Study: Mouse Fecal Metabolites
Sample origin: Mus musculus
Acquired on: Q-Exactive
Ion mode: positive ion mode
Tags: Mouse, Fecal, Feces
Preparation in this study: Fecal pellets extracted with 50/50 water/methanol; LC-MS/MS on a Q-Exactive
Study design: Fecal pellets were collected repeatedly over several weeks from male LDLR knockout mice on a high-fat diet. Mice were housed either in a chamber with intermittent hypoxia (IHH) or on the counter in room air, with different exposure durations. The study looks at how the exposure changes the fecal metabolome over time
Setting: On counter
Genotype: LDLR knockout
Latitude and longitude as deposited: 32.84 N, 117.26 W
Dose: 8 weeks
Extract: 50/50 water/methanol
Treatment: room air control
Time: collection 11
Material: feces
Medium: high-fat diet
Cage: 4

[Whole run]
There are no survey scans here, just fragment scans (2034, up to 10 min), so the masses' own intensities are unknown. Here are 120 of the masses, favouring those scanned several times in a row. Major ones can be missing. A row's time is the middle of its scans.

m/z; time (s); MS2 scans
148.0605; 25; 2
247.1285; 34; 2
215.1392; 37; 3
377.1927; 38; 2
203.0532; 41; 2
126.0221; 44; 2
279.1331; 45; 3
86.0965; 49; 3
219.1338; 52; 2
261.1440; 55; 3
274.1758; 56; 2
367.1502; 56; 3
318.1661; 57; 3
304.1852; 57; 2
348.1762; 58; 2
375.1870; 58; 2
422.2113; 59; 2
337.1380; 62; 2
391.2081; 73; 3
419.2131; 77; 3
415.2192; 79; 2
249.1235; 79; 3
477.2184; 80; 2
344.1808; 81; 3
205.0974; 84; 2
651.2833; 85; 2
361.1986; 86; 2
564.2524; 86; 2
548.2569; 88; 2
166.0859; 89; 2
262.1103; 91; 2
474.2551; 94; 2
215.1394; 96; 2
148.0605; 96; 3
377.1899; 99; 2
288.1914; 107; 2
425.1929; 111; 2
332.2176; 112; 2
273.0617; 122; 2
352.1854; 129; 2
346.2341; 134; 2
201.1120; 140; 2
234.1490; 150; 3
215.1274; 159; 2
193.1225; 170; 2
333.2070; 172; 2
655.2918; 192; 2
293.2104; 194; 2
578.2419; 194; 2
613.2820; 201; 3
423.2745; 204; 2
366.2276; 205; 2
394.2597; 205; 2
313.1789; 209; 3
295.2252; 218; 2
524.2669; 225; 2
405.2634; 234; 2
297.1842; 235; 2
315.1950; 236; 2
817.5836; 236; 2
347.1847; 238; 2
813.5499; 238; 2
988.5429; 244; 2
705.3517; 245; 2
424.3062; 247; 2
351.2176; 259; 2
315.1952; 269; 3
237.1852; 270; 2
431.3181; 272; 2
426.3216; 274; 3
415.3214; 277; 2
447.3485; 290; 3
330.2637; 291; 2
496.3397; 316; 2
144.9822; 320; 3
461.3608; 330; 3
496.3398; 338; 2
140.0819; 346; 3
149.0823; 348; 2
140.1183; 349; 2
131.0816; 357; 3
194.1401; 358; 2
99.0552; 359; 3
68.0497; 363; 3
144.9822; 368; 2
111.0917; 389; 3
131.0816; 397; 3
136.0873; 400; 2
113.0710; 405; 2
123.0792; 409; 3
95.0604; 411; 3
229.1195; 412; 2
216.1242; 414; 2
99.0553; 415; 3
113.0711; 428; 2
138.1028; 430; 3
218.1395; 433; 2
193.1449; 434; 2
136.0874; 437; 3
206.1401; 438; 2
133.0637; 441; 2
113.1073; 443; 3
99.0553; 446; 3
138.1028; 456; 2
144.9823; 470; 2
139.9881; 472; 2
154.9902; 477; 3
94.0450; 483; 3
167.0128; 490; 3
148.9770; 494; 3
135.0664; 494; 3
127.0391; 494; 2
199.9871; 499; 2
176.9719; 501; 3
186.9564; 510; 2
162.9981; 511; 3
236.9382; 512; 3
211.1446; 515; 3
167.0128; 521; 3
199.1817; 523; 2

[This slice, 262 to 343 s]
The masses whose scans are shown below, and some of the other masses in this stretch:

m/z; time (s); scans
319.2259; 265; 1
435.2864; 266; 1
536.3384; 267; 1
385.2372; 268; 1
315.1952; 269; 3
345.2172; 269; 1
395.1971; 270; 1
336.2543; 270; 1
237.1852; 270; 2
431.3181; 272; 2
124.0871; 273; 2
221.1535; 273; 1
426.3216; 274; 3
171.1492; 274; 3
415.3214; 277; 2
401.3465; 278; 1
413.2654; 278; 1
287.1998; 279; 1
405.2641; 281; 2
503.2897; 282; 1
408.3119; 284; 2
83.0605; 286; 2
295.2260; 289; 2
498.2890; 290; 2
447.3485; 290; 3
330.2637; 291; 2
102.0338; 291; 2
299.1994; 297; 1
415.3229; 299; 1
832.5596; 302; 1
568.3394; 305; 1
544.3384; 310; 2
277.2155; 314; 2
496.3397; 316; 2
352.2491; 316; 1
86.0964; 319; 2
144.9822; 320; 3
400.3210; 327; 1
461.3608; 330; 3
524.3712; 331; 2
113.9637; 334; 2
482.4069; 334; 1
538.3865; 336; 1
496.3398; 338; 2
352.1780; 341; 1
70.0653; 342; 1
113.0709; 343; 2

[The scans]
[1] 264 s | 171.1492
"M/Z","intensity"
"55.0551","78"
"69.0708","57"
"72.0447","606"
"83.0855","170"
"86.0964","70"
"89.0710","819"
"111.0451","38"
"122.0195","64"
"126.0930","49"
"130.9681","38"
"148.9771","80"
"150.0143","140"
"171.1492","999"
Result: [M+H]+ of C9H18N2O; best candidate, uncertain: 3-Cyclohexyl-1,1-dimethylurea, CN(C)C(=O)NC1CCCCC1.
Ranked candidates for C9H18N2O [M+H]+: 3-Cyclohexyl-1,1-dimethylurea, CN(C)C(=O)NC1CCCCC1 0.62; something else 0.38
Assigned peaks: 171.1492 C9H19N2O+ precursor; 89.0710 C3H9N2O+; 86.0964 C5H12N+; 83.0855 C6H11+; 72.0447 C3H6NO+; 69.0708 C5H9+; 55.0551 C4H7+

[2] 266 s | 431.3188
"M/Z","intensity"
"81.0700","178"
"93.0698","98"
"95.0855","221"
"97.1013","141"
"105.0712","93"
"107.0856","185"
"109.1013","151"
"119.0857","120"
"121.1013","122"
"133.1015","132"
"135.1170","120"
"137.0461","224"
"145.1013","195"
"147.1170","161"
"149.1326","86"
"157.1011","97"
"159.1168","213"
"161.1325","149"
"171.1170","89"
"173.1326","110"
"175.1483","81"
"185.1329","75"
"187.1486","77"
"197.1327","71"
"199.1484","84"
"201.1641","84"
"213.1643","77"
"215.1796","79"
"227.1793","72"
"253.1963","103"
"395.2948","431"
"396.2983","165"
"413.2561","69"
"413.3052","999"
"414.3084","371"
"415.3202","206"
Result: [M+H-2H2O]+ of C27H46O6; probably CC(CCCC(CO)C(=O)O)C1CCC2C3C(O)CC4CC(O)CCC4(C)C3CC(O)C12C or a near isomer. Class: Steroids and steroid derivatives.
Ranked candidates for C27H46O6 [M+H-2H2O]+: CC(CCCC(CO)C(=O)O)C1CCC2C3C(O)CC4CC(O)CCC4(C)C3CC(O)C12C 0.31; CC(CCC(O)C(C)C(=O)O)C1CCC2C3C(O)CC4CC(O)CCC4(C)C3CC(O)C12C 0.07; CC(CC(O)CC(C)C1CCC2C3C(O)CC4CC(O)CCC4(C)C3CC(O)C12C)C(=O)O 0.04; something else 0.58
Assigned peaks: 413.3052 C27H41O3+; 395.2948 C27H39O2+; 253.1963 C19H25+; 227.1793 C17H23+; 215.1796 C16H23+; 213.1643 C16H21+; 201.1641 C15H21+; 199.1484 C15H19+; 197.1327 C15H17+; 187.1486 C14H19+; 185.1329 C14H17+; 175.1483 C13H19+; 173.1326 C13H17+; 171.1170 C13H15+; 161.1325 C12H17+; 159.1168 C12H15+; 157.1011 C12H13+; 149.1326 C11H17+; 147.1170 C11H15+; 145.1013 C11H13+; 135.1170 C10H15+; 133.1015 C10H13+; 121.1013 C9H13+; 119.0857 C9H11+; 109.1013 C8H13+; 107.0856 C8H11+; 97.1013 C7H13+; 95.0855 C7H11+; 93.0698 C7H9+; 81.0700 C6H9+

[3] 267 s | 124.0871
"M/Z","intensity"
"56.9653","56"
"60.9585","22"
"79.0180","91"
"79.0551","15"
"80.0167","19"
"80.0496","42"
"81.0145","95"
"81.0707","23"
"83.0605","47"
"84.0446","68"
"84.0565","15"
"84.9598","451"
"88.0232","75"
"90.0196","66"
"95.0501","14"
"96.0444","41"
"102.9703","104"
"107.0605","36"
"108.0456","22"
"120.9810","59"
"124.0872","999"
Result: Tentative composition C6H10N3+.

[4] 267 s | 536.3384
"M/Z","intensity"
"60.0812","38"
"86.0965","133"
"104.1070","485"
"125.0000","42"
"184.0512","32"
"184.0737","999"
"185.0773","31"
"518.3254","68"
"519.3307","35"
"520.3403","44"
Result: Tentatively the lipid LPC 18:2;O (C26H50NO8P, [M+H]+).
Assigned peaks: 518.3254 C26H49NO7P+; 184.0737 C5H15NO4P+; 125.0000 C2H6O4P+; 104.1070 C5H14NO+; 86.0965 C5H12N+

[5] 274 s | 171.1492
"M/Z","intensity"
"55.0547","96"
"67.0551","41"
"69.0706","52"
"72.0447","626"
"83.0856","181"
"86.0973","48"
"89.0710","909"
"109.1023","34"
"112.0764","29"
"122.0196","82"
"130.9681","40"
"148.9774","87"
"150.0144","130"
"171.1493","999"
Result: [M+H]+ of C9H18N2O; best candidate, uncertain: 3-Cyclohexyl-1,1-dimethylurea, CN(C)C(=O)NC1CCCCC1.
Ranked candidates for C9H18N2O [M+H]+: 3-Cyclohexyl-1,1-dimethylurea, CN(C)C(=O)NC1CCCCC1 0.62; something else 0.38
Assigned peaks: 171.1493 C9H19N2O+ precursor; 89.0710 C3H9N2O+; 86.0973 C5H12N+; 83.0856 C6H11+; 72.0447 C3H6NO+; 69.0706 C5H9+; 67.0551 C5H7+; 55.0547 C4H7+

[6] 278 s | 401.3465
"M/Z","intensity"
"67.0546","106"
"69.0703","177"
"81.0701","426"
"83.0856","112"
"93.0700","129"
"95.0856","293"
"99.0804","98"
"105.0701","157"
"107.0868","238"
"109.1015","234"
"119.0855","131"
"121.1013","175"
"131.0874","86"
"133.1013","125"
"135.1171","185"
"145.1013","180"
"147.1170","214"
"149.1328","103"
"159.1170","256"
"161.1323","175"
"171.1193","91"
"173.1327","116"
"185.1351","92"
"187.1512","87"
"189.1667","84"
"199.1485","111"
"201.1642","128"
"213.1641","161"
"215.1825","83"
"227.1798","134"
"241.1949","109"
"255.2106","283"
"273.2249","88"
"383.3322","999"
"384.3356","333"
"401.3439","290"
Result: Low-mass fragments fit 173.1327 C13H17+, 161.1323 C12H17+, 159.1170 C12H15+, 149.1328 C11H17+, 147.1170 C11H15+, 145.1013 C11H13+, 135.1171 C10H15+, 133.1013 C10H13+, 121.1013 C9H13+, 119.0855 C9H11+, 109.1015 C8H13+, 105.0701 C8H9+, 95.0856 C7H11+, 93.0700 C7H9+, 83.0856 C6H11+, 81.0701 C6H9+, 69.0703 C5H9+, 67.0546 C5H7+. No confident formula. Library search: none.

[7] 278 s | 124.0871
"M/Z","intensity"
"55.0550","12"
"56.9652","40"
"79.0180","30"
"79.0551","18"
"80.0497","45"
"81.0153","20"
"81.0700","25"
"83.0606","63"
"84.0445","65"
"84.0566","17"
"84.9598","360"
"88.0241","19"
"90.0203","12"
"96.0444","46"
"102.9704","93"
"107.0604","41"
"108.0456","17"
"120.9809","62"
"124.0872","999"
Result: Tentative composition C6H10N3+. This ion alone may not settle the call.

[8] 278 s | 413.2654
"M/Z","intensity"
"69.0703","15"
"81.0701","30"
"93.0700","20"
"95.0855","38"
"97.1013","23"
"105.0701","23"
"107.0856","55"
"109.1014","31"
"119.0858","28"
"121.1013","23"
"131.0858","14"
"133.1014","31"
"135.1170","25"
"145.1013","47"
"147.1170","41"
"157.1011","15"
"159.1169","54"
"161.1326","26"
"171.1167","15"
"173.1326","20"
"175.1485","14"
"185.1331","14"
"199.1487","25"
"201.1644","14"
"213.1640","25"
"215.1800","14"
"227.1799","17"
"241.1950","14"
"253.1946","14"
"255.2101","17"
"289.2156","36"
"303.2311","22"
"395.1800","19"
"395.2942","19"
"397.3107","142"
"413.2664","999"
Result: Ion formula C24H38NaO4+; adduct and structure open. Class: Steroids and steroid derivatives.
Assigned peaks: 413.2664 C24H38NaO4+ precursor; 255.2101 C19H27+; 253.1946 C19H25+; 241.1950 C18H25+; 227.1799 C17H23+; 215.1800 C16H23+; 213.1640 C16H21+; 201.1644 C15H21+; 199.1487 C15H19+; 185.1331 C14H17+; 175.1485 C13H19+; 173.1326 C13H17+; 171.1167 C13H15+; 161.1326 C12H17+; 159.1169 C12H15+; 157.1011 C12H13+; 147.1170 C11H15+; 145.1013 C11H13+; 135.1170 C10H15+; 133.1014 C10H13+; 131.0858 C10H11+; 121.1013 C9H13+; 119.0858 C9H11+; 109.1014 C8H13+; 107.0856 C8H11+; 105.0701 C8H9+; 97.1013 C7H13+; 95.0855 C7H11+; 93.0700 C7H9+; 81.0701 C6H9+; 69.0703 C5H9+

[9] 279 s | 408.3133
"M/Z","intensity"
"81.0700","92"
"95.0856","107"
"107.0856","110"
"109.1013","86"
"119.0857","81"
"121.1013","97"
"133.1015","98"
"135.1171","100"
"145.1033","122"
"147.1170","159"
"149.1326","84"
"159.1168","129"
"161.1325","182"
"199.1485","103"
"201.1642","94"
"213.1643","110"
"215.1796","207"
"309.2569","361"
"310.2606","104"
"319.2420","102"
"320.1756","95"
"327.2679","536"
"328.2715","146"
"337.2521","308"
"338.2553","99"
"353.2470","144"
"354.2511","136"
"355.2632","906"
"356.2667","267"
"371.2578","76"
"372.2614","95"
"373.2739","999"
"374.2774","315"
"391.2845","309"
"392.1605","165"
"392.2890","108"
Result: [M+NH4]+ of C24H38O4; best candidate, uncertain: 12-Ketolithocholic acid, CC(CCC(=O)O)C1CCC2C3CCC4CC(O)CCC4(C)C3CC(=O)C12C. Class: Steroids and steroid derivatives.
Ranked candidates for C24H38O4 [M+NH4]+: 12-Ketolithocholic acid, CC(CCC(=O)O)C1CCC2C3CCC4CC(O)CCC4(C)C3CC(=O)C12C 0.56; 7beta-Hydroxy-12-oxo-5beta-cholan-24-oic Acid, CC(CCC(=O)O)C1CCC2C3C(O)CC4CCCCC4(C)C3CC(=O)C12C 0.07; 3a,7k-chenodeoxy-cholic-acid, CC(CCC(=O)O)C1CCC2C3C(=O)CC4CC(O)CCC4(C)C3CCC12C 0.06; something else 0.31
Assigned peaks: 391.2845 C24H39O4+; 373.2739 C24H37O3+; 355.2632 C24H35O2+; 337.2521 C24H33O+; 327.2679 C23H35O+; 319.2420 C24H31+; 309.2569 C23H33+; 215.1796 C16H23+; 213.1643 C16H21+; 201.1642 C15H21+; 199.1485 C15H19+; 161.1325 C12H17+; 159.1168 C12H15+; 149.1326 C11H17+; 147.1170 C11H15+; 135.1171 C10H15+; 133.1015 C10H13+; 121.1013 C9H13+; 119.0857 C9H11+; 109.1013 C8H13+; 107.0856 C8H11+; 95.0856 C7H11+; 81.0700 C6H9+

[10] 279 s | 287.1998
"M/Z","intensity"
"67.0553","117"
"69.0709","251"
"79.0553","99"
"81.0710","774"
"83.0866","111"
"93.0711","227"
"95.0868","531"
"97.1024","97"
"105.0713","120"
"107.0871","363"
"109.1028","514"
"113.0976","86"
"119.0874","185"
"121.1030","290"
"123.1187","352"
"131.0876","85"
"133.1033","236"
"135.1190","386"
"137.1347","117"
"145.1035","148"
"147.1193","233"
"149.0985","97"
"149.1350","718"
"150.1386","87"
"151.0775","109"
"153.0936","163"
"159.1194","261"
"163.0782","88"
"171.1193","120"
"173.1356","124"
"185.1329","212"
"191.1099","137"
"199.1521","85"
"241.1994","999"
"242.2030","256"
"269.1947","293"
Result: Low-mass fragments fit 79.0553 C6H7+, 69.0709 C5H9+. No confident formula. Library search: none.

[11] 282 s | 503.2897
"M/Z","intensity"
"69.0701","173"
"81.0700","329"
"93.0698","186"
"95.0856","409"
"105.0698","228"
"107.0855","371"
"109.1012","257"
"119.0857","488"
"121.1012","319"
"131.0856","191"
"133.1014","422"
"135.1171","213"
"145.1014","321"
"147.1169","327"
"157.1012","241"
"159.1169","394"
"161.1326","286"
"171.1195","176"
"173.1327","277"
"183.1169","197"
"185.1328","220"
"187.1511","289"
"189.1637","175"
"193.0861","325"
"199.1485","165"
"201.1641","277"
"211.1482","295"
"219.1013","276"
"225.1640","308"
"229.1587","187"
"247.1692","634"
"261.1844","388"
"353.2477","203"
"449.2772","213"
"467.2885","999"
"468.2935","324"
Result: Low-mass fragments fit 173.1327 C13H17+, 161.1326 C12H17+, 159.1169 C12H15+, 157.1012 C12H13+, 147.1169 C11H15+, 145.1014 C11H13+, 135.1171 C10H15+, 133.1014 C10H13+, 131.0856 C10H11+, 121.1012 C9H13+, 119.0857 C9H11+, 109.1012 C8H13+, 107.0855 C8H11+, 105.0698 C8H9+, 95.0856 C7H11+, 93.0698 C7H9+, 81.0700 C6H9+, 69.0701 C5H9+. Ranked ion formulas (unconfirmed): C31H39N2O4+, score 0.21. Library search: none.

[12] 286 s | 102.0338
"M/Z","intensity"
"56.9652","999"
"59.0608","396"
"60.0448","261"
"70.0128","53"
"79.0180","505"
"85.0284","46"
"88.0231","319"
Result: No confident formula. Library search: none.

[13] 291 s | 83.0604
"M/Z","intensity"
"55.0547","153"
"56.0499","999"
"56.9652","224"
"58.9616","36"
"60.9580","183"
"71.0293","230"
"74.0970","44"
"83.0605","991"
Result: [M+H]+ of C4H6N2; best candidate, uncertain: Fomepizole, Cc1cn[nH]c1. Class: Azoles.
Ranked candidates for C4H6N2 [M+H]+: Fomepizole, Cc1cn[nH]c1 0.67; 4-methylimidazole, Cc1cnc[nH]1 0.07; something else 0.26
Assigned peaks: 83.0605 C4H7N2+ precursor; 56.0499 C3H6N+

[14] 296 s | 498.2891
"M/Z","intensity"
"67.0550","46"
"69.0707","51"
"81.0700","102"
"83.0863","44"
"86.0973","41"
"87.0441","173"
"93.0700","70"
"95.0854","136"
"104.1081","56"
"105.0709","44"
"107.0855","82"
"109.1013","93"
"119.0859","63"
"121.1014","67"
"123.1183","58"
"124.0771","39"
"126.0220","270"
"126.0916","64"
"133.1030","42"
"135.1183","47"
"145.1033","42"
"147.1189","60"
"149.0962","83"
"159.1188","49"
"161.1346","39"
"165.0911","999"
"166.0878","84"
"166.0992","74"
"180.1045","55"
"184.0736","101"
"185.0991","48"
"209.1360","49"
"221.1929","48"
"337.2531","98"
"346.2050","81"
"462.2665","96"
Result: C26H44NO6S+; most likely C26H43NO6S as [M+H]+. No structure assigned. Class: Prenol lipids.
Ranked candidates for C26H43NO6S [M+H]+: Cc1c(C)c2c(c(C)c1O)CCC(C)(CCCC(C)CCCC(C)C(=O)NCCS(=O)(=O)O)O2 (in silico) 0.15; something else 0.85
Assigned peaks: 462.2665 C26H40NO4S+; 346.2050 C17H32NO4S+; 337.2531 C24H33O+; 209.1360 C13H21S+; 185.0991 C10H17OS+; 180.1045 C7H18NO2S+; 165.0911 C10H13O2+; 149.0962 C10H13O+; 126.0916 C7H12NO+; 126.0220 C2H8NO3S+; 121.1014 C9H13+; 119.0859 C9H11+; 109.1013 C8H13+; 107.0855 C8H11+; 105.0709 C8H9+; 95.0854 C7H11+; 93.0700 C7H9+; 87.0441 C4H7O2+; 86.0973 C5H12N+; 83.0863 C6H11+; 81.0700 C6H9+; 69.0707 C5H9+; 67.0550 C5H7+

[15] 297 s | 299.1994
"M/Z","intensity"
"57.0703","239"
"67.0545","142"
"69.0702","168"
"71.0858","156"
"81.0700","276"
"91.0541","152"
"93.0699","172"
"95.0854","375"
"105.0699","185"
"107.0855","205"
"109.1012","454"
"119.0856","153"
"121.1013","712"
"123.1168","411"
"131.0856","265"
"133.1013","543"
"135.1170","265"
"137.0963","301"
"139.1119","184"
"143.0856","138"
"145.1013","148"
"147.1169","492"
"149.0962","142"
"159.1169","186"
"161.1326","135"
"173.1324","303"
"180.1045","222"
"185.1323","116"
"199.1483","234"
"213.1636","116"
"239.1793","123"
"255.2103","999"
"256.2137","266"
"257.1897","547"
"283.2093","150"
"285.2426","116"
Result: Ion formula C18H28NaO2+; adduct and structure open. Class: Fatty Acyls. This ion alone may not settle the call.
Assigned peaks: 257.1897 C18H25O+; 239.1793 C18H23+; 213.1636 C16H21+; 199.1483 C15H19+; 185.1323 C14H17+; 173.1324 C13H17+; 161.1326 C12H17+; 159.1169 C12H15+; 149.0962 C10H13O+; 147.1169 C11H15+; 145.1013 C11H13+; 143.0856 C11H11+; 139.1119 C9H15O+; 137.0963 C9H13O+; 135.1170 C10H15+; 133.1013 C10H13+; 131.0856 C10H11+; 123.1168 C9H15+; 121.1013 C9H13+; 119.0856 C9H11+; 109.1012 C8H13+; 107.0855 C8H11+; 105.0699 C8H9+; 95.0854 C7H11+; 93.0699 C7H9+; 91.0541 C7H7+; 81.0700 C6H9+; 71.0858 C5H11+; 69.0702 C5H9+; 67.0545 C5H7+; 57.0703 C4H9+

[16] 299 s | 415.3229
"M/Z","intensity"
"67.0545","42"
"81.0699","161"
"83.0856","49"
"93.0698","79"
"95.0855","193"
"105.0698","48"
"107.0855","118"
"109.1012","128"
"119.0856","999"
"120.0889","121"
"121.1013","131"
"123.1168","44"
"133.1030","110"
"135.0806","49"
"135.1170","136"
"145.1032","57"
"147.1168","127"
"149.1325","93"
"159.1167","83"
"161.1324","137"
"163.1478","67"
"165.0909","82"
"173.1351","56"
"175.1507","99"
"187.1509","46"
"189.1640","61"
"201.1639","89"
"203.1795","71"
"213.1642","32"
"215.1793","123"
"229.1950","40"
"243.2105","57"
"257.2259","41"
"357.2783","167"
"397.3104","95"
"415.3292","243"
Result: Tentative composition C27H43O3+. This scan alone may not settle the call.
Assigned peaks: 397.3104 C27H41O2+; 357.2783 C24H37O2+; 257.2259 C19H29+; 243.2105 C18H27+; 229.1950 C17H25+; 215.1793 C16H23+; 203.1795 C15H23+; 201.1639 C15H21+; 189.1640 C14H21+; 165.0909 C10H13O2+; 163.1478 C12H19+; 161.1324 C12H17+; 159.1167 C12H15+; 149.1325 C11H17+; 147.1168 C11H15+; 135.1170 C10H15+; 135.0806 C9H11O+; 123.1168 C9H15+; 121.1013 C9H13+; 119.0856 C9H11+; 109.1012 C8H13+; 107.0855 C8H11+; 105.0698 C8H9+; 95.0855 C7H11+; 93.0698 C7H9+; 83.0856 C6H11+; 81.0699 C6H9+; 67.0545 C5H7+

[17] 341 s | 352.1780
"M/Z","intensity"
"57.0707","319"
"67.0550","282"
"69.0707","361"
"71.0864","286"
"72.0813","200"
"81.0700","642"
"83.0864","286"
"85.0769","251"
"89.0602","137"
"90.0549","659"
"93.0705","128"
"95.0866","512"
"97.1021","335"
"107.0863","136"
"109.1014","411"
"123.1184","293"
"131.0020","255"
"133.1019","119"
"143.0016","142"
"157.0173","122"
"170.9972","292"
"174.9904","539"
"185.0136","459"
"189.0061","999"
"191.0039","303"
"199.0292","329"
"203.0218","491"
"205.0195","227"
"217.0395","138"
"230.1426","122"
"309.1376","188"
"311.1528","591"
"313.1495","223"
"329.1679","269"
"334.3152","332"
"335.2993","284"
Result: Low-mass fragments fit 133.1019 C10H13+, 109.1014 C8H13+, 107.0863 C8H11+, 97.1021 C7H13+, 95.0866 C7H11+, 93.0705 C7H9+, 90.0549 C3H8NO2+, 89.0602 C4H9O2+, 85.0769 C4H9N2+, 83.0864 C6H11+, 81.0700 C6H9+, 72.0813 C4H10N+, 71.0864 C5H11+, 69.0707 C5H9+, 67.0550 C5H7+, 57.0707 C4H9+. No confident formula. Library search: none.

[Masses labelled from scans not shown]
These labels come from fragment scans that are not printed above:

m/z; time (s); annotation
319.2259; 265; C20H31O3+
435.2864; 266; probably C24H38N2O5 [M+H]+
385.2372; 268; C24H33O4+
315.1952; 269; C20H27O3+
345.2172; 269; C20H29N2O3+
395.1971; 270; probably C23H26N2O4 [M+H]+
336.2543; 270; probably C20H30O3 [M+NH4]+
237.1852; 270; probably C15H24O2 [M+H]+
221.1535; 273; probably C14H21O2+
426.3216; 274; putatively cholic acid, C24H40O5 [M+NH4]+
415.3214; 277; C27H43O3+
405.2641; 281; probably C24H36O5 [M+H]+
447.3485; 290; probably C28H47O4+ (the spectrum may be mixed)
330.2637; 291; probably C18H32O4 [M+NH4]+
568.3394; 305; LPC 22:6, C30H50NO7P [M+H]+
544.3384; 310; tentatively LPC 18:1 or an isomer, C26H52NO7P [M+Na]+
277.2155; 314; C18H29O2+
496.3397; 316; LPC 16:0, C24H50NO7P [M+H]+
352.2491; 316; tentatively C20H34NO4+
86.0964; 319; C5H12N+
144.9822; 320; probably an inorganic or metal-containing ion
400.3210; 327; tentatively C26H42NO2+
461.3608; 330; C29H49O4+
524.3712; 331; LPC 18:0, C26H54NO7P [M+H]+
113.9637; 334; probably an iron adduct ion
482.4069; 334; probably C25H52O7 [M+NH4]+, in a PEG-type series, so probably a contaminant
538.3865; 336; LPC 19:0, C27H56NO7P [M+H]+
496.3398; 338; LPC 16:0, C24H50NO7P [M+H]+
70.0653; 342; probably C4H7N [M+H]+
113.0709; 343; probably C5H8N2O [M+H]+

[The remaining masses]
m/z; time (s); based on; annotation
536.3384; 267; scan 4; tentatively LPC 18:2;O, C26H50NO8P [M+H]+
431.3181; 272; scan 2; likely CC(CCCC(CO)C(=O)O)C1CCC2C3C(O)CC4CC(O)CCC4(C)C3CC(O)C12C or an isomer, C27H46O6 [M+H-2H2O]+
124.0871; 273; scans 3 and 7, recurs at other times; tentatively C6H10N3+ (perhaps background, or a peak's tail)
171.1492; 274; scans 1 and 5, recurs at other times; tentatively 3-Cyclohexyl-1,1-dimethylurea, C9H18N2O [M+H]+ (perhaps background, or a peak's tail)
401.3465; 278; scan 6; unknown
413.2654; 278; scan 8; C24H38NaO4+
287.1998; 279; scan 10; unknown
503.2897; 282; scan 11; unknown
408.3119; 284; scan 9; tentatively 12-Ketolithocholic acid, C24H38O4 [M+NH4]+
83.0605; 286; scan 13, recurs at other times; tentatively Fomepizole, C4H6N2 [M+H]+ (perhaps background, or a peak's tail)
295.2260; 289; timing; probably [M+H-H2O]+ of the molecule that gives 330.2637 (C18H32O4)
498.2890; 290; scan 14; probably C26H43NO6S [M+H]+
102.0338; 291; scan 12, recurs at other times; unknown (perhaps background, or a peak's tail)
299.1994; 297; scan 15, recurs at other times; probably C18H28NaO2+ (perhaps background, or a peak's tail)
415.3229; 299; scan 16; tentatively C27H43O3+
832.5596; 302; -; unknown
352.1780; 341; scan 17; unknown

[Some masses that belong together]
- At 291 s, 2 masses probably come from one molecule, C18H32O4: 330.2637 [M+NH4]+ and 295.2260 [M+H-H2O]+.